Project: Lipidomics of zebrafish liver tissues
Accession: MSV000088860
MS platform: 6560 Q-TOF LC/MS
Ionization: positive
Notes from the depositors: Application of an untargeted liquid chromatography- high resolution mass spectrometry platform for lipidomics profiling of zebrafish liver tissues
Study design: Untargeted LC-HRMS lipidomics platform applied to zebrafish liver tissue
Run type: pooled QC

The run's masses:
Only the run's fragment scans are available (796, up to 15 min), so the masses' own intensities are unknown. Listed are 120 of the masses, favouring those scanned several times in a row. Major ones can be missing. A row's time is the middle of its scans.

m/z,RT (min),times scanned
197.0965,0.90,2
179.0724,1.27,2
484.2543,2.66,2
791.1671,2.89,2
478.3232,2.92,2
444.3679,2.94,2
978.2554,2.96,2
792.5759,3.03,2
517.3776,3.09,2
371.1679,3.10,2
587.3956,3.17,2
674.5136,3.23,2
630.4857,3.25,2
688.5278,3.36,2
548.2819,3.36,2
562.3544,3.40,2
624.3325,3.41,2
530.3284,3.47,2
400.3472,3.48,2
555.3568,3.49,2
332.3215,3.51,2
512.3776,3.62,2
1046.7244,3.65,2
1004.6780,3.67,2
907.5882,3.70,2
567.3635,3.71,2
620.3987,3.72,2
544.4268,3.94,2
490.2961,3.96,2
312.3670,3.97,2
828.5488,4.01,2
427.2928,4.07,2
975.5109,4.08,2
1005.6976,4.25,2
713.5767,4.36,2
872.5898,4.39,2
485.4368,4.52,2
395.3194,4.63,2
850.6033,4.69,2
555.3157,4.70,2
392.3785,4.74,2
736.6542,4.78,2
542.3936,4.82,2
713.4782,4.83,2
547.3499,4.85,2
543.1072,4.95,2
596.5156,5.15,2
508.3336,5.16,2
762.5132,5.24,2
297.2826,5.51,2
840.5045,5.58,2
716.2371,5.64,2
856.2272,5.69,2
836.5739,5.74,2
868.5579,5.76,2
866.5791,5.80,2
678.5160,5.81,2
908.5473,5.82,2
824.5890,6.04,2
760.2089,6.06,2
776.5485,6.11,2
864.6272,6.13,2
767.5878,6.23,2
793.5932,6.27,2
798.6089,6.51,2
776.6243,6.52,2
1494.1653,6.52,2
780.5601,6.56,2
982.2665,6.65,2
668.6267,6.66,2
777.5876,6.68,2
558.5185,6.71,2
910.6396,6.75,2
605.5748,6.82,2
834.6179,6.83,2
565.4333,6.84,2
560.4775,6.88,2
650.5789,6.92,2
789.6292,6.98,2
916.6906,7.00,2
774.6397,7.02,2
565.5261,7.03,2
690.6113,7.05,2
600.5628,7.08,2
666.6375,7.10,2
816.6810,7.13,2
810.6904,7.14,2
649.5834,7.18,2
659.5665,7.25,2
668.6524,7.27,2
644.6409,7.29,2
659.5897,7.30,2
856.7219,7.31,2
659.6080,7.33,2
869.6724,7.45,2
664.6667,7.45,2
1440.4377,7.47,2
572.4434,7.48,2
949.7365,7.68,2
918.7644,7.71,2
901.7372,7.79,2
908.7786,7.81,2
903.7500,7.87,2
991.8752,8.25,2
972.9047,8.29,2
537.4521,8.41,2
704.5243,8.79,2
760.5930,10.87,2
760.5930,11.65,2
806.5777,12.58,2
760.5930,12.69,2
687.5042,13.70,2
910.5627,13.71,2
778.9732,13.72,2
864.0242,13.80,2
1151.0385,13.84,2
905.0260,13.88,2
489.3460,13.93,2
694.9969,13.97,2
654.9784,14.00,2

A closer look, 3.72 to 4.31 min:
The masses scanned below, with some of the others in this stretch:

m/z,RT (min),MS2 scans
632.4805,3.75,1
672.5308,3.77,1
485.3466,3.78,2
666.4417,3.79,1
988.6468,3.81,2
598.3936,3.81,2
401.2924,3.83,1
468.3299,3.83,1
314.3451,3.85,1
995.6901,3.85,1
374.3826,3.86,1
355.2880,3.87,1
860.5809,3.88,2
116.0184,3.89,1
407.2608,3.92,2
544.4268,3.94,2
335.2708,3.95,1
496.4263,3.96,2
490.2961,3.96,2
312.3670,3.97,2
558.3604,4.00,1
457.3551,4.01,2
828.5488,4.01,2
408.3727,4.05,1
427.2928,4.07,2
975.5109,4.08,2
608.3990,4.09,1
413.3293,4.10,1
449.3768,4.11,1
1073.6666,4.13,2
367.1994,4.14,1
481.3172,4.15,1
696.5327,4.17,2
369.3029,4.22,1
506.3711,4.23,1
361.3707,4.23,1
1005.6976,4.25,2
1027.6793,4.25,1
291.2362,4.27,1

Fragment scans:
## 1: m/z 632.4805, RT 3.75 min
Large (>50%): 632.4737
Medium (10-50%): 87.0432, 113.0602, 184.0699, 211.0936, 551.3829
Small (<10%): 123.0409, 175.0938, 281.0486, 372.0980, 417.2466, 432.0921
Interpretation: Fragments with one fitting formula: 113.0602 C6H9O2+, 87.0432 C4H7O2+.

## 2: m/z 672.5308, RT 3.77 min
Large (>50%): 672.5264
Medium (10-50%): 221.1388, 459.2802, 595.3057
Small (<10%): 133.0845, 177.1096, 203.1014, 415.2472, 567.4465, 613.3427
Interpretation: Likely formula C34H70O11 ([M+NH4]+, ion C34H74NO11+). Likely class: Organooxygen compounds. This scan alone may not settle the call.
Assigned peaks: 221.1388 C10H21O5+ | 459.2802 C20H43O11+ | 567.4465 C30H63O9+ loss of C4H11NO2 | 672.5264 precursor
Ranked candidates for C34H70O11 [M+NH4]+: CCCCCCCCCCCCCCOCCOCCOCCOCCOCCOCCOCCOCCOCCOCCO 25% | CCCCCCCCCCCCC(C)OCCOCCOCCOCCOCCOCCOCCOCCOCCOCCO (in silico) 5% | something else 70%

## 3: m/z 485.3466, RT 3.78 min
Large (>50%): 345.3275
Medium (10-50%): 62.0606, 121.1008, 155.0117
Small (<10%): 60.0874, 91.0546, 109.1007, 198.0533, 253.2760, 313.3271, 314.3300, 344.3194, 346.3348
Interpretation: Fragments with one fitting formula: 121.1008 C9H13+, 62.0606 C2H8NO+.

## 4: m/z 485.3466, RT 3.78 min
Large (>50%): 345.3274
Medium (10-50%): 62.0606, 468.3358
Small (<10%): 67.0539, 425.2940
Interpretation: Fragments with one fitting formula: 67.0539 C5H7+, 62.0606 C2H8NO+.

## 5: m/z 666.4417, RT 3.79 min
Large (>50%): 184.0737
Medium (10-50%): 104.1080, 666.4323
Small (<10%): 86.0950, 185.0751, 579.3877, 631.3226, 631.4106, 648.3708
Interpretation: A weak lead: PC 25:1;O2, C33H64NO10P, [M+H]+. This scan alone may not settle the call.
Assigned peaks: 184.0737 C5H15NO4P+ | 666.4323 precursor

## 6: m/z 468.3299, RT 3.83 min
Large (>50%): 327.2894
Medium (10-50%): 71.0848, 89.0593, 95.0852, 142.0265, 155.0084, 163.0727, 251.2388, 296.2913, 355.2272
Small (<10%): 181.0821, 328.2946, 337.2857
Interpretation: Fragments with one fitting formula: 95.0852 C7H11+, 89.0593 C4H9O2+, 71.0848 C5H11+.

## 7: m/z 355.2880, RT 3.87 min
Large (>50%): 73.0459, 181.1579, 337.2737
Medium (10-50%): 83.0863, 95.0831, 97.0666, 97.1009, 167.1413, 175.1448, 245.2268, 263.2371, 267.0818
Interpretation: Mass differences fit H2O to 337.2737. Fragments with one fitting formula: 97.1009 C7H13+, 83.0863 C6H11+.

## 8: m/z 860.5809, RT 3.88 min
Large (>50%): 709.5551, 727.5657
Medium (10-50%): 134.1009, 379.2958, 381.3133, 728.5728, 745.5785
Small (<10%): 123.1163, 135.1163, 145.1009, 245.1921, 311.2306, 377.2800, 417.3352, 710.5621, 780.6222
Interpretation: Fragments with one fitting formula: 145.1009 C11H13+, 123.1163 C9H15+.

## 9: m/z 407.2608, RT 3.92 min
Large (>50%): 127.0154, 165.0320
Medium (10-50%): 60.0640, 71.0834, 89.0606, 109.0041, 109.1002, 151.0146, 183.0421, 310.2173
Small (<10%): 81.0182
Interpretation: Formula candidates: C20H40O6P+, score 0.10. Fragments with one fitting formula: 89.0606 C4H9O2+.

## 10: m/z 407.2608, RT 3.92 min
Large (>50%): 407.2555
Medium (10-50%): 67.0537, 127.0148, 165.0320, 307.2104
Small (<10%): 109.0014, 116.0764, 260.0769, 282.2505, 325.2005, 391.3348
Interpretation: Formula candidates: C20H40O6P+, score 0.09. Fragments with one fitting formula: 67.0537 C5H7+.

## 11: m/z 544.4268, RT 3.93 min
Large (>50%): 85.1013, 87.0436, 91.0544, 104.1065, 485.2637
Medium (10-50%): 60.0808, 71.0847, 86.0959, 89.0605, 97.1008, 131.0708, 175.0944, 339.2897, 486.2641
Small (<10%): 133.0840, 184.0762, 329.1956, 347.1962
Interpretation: Fragments with one fitting formula: 131.0708 C6H11O3+, 104.1065 C5H14NO+, 97.1008 C7H13+, 91.0544 C7H7+, 89.0605 C4H9O2+, 87.0436 C4H7O2+, 86.0959 C5H12N+, 85.1013 C6H13+, 71.0847 C5H11+, 60.0808 C3H10N+.

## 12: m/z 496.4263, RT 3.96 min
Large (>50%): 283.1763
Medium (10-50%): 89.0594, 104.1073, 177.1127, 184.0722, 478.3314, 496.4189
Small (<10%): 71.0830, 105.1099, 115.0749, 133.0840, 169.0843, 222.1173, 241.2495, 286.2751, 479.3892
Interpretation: Fragments with one fitting formula: 104.1073 C5H14NO+, 89.0594 C4H9O2+.

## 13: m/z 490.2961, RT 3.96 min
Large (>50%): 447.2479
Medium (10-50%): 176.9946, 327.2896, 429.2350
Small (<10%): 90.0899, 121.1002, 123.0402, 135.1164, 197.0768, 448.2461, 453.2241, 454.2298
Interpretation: A weak lead: LPE 17:0, C22H46NO7P, [M+Na]+.
Assigned peaks: 121.1002 C9H13+ | 135.1164 C10H15+ | 327.2896 C20H39O3+ loss of C2H7NNaO4P | 429.2350 C20H39NaO6P+ loss of C2H7NO | 447.2479 C20H41NaO7P+ loss of C2H5N

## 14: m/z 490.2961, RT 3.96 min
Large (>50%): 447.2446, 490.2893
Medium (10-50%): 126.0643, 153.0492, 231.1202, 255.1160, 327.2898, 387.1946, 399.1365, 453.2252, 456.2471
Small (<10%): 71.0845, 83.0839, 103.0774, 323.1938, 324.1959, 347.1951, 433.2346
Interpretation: Ion formula probably C22H46NNaO7P+.

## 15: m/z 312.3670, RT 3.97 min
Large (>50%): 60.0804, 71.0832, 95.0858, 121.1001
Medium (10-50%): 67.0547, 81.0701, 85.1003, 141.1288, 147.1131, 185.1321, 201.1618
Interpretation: Fragments with one fitting formula: 95.0858 C7H11+, 85.1003 C6H13+, 81.0701 C6H9+, 67.0547 C5H7+, 60.0804 C3H10N+.

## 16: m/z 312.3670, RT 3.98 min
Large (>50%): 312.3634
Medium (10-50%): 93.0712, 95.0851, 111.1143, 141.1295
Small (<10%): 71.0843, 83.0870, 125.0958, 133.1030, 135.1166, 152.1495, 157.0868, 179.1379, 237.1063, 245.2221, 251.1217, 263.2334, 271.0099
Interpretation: Fragments with one fitting formula: 95.0851 C7H11+.

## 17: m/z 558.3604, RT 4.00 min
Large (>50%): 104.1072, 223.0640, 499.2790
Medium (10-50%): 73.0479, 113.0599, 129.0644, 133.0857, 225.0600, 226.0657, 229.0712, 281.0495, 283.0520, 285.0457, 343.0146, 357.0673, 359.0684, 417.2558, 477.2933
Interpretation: Ion formula probably C27H54NNaO7P+. This scan alone may not settle the call.

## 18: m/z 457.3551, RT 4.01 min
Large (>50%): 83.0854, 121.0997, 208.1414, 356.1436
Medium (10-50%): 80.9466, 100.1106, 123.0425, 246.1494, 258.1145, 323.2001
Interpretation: Ion formula probably C24H50NaO6+. Another ion of the same compound would help confirm this.

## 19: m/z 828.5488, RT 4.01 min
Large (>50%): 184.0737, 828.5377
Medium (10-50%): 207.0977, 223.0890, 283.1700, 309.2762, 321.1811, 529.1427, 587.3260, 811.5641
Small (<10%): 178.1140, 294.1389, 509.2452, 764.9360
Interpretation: Ion formula probably C44H79NO11P+.
Assigned peaks: 184.0737 C5H15NO4P+ | 283.1700 C19H23O2+ | 321.1811 C15H30O5P+ | 828.5377 precursor
Ranked candidates for C44H78NO11P [M+H]+: CCCCCC=CCC1C(=CC2OC2CCCC(=O)OC(COC(=O)CCCCCCCCCCCCCCC)COP(=O)([O-])OCC[N+](C)(C)C)C(=O)CC1O 46% | something else 54%

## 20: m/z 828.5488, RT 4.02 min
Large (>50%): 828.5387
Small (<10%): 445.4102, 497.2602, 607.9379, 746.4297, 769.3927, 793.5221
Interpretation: Ion formula probably C44H79NO11P+. This scan alone may not settle the call.

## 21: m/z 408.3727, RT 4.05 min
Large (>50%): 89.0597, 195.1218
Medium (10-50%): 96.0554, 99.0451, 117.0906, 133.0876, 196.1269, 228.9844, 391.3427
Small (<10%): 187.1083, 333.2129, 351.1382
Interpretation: Tentatively 2-[2-[2-(2-tetradecoxyethoxy)ethoxy]ethoxy]ethanol, CCCCCCCCCCCCCCOCCOCCOCCOCCO or a related isomer (C22H46O5, [M+NH4]+). Likely class: Organooxygen compounds.
Assigned peaks: 117.0906 C6H13O2+ | 195.1218 C8H19O5+ | 391.3427 C22H47O5+ loss of NH3

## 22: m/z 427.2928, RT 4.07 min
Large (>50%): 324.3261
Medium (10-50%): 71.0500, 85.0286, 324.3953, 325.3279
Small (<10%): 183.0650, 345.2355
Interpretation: Fragments with one fitting formula: 85.0286 C4H5O2+, 71.0500 C4H7O+.

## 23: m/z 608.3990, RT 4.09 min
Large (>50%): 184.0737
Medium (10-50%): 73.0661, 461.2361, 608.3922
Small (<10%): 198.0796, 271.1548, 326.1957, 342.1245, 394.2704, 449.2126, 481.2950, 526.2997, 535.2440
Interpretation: A weak lead: PC 22:1;O, C30H59NO9P, [M]+.
Assigned peaks: 184.0737 C5H15NO4P+ | 271.1548 C14H23O5+ | 326.1957 C17H28NO5+ | 394.2704 C19H41NO5P+ | 481.2950 C23H46O8P+ loss of C7H13NO | 608.3922 precursor

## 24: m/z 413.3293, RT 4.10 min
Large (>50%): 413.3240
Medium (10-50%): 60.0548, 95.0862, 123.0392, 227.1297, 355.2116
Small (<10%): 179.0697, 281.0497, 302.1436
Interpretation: Appears at about the same time as scan 21, and the two masses fit one molecule, C22H46O5, as [M+NH4]+ there and [M+Na]+ here. The ion is then C22H46NaO5+.

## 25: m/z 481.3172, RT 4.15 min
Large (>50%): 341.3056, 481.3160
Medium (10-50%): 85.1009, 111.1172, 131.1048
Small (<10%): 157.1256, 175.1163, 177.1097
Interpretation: Fragments with one fitting formula: 111.1172 C8H15+, 85.1009 C6H13+.

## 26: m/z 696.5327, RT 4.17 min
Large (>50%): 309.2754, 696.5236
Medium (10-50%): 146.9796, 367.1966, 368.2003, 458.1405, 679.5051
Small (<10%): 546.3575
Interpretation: Composition C36H74NO11+; not identified further. This scan alone may not settle the call.

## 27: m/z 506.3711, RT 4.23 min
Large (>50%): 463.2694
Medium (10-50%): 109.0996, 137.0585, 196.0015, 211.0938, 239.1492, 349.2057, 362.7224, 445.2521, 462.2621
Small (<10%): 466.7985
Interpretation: Ion formula probably C24H53NNaO8+. Another ion of the same compound would help confirm this.

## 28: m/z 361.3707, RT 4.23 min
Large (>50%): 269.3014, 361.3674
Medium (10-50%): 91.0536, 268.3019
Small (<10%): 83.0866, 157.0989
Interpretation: Ion formula probably C25H46N+. What was isolated is the M+1 isotope of that ion.

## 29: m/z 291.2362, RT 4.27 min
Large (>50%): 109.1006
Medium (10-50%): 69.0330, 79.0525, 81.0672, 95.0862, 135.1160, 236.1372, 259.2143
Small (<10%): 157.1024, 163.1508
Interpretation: No annotation.

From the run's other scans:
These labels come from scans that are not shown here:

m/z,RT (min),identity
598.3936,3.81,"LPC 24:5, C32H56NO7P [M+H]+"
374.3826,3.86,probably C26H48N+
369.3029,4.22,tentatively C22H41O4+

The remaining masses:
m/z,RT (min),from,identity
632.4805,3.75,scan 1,unlabelled
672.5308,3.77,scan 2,probably C34H70O11 [M+NH4]+
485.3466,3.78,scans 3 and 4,unlabelled
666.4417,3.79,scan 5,"tentatively PC 25:1;O2, C33H64NO10P [M+H]+"
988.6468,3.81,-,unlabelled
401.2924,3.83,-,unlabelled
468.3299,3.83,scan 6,unlabelled
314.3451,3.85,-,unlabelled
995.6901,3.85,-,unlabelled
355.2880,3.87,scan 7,unlabelled
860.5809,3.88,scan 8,unlabelled
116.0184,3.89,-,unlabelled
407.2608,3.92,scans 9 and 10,unlabelled
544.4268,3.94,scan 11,unlabelled
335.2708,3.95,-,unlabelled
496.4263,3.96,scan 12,unlabelled
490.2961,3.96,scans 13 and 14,"tentatively LPE 17:0, C22H46NO7P [M+Na]+"
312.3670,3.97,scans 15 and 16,unlabelled
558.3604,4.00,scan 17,tentatively C27H54NNaO7P+
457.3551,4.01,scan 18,tentatively C24H50NaO6+
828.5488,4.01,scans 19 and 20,tentatively C44H79NO11P+
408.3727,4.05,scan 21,"tentatively 2-[2-[2-(2-tetradecoxyethoxy)ethoxy]ethoxy]ethanol or an isomer, C22H46O5 [M+NH4]+, usually a lab contaminant"
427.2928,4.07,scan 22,unlabelled
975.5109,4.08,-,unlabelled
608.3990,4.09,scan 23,"tentatively PC 22:1;O, C30H59NO9P [M]+"
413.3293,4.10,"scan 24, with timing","probably [M+Na]+ of the molecule that gives 408.3727 (C22H46O5), usually a lab contaminant"
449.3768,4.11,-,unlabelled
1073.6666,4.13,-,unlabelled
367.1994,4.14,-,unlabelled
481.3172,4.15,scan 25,unlabelled
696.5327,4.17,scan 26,probably C36H74NO11+
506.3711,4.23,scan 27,tentatively C24H53NNaO8+
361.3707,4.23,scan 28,perhaps an isotope peak of C25H46N+
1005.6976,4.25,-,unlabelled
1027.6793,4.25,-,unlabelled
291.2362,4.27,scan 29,unlabelled

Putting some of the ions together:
- At 4.05 min, 2 masses probably come from one molecule, tentatively 2-[2-[2-(2-tetradecoxyethoxy)ethoxy]ethoxy]ethanol or an isomer (C22H46O5), usually a lab contaminant: 408.3727 [M+NH4]+ and 413.3293 [M+Na]+.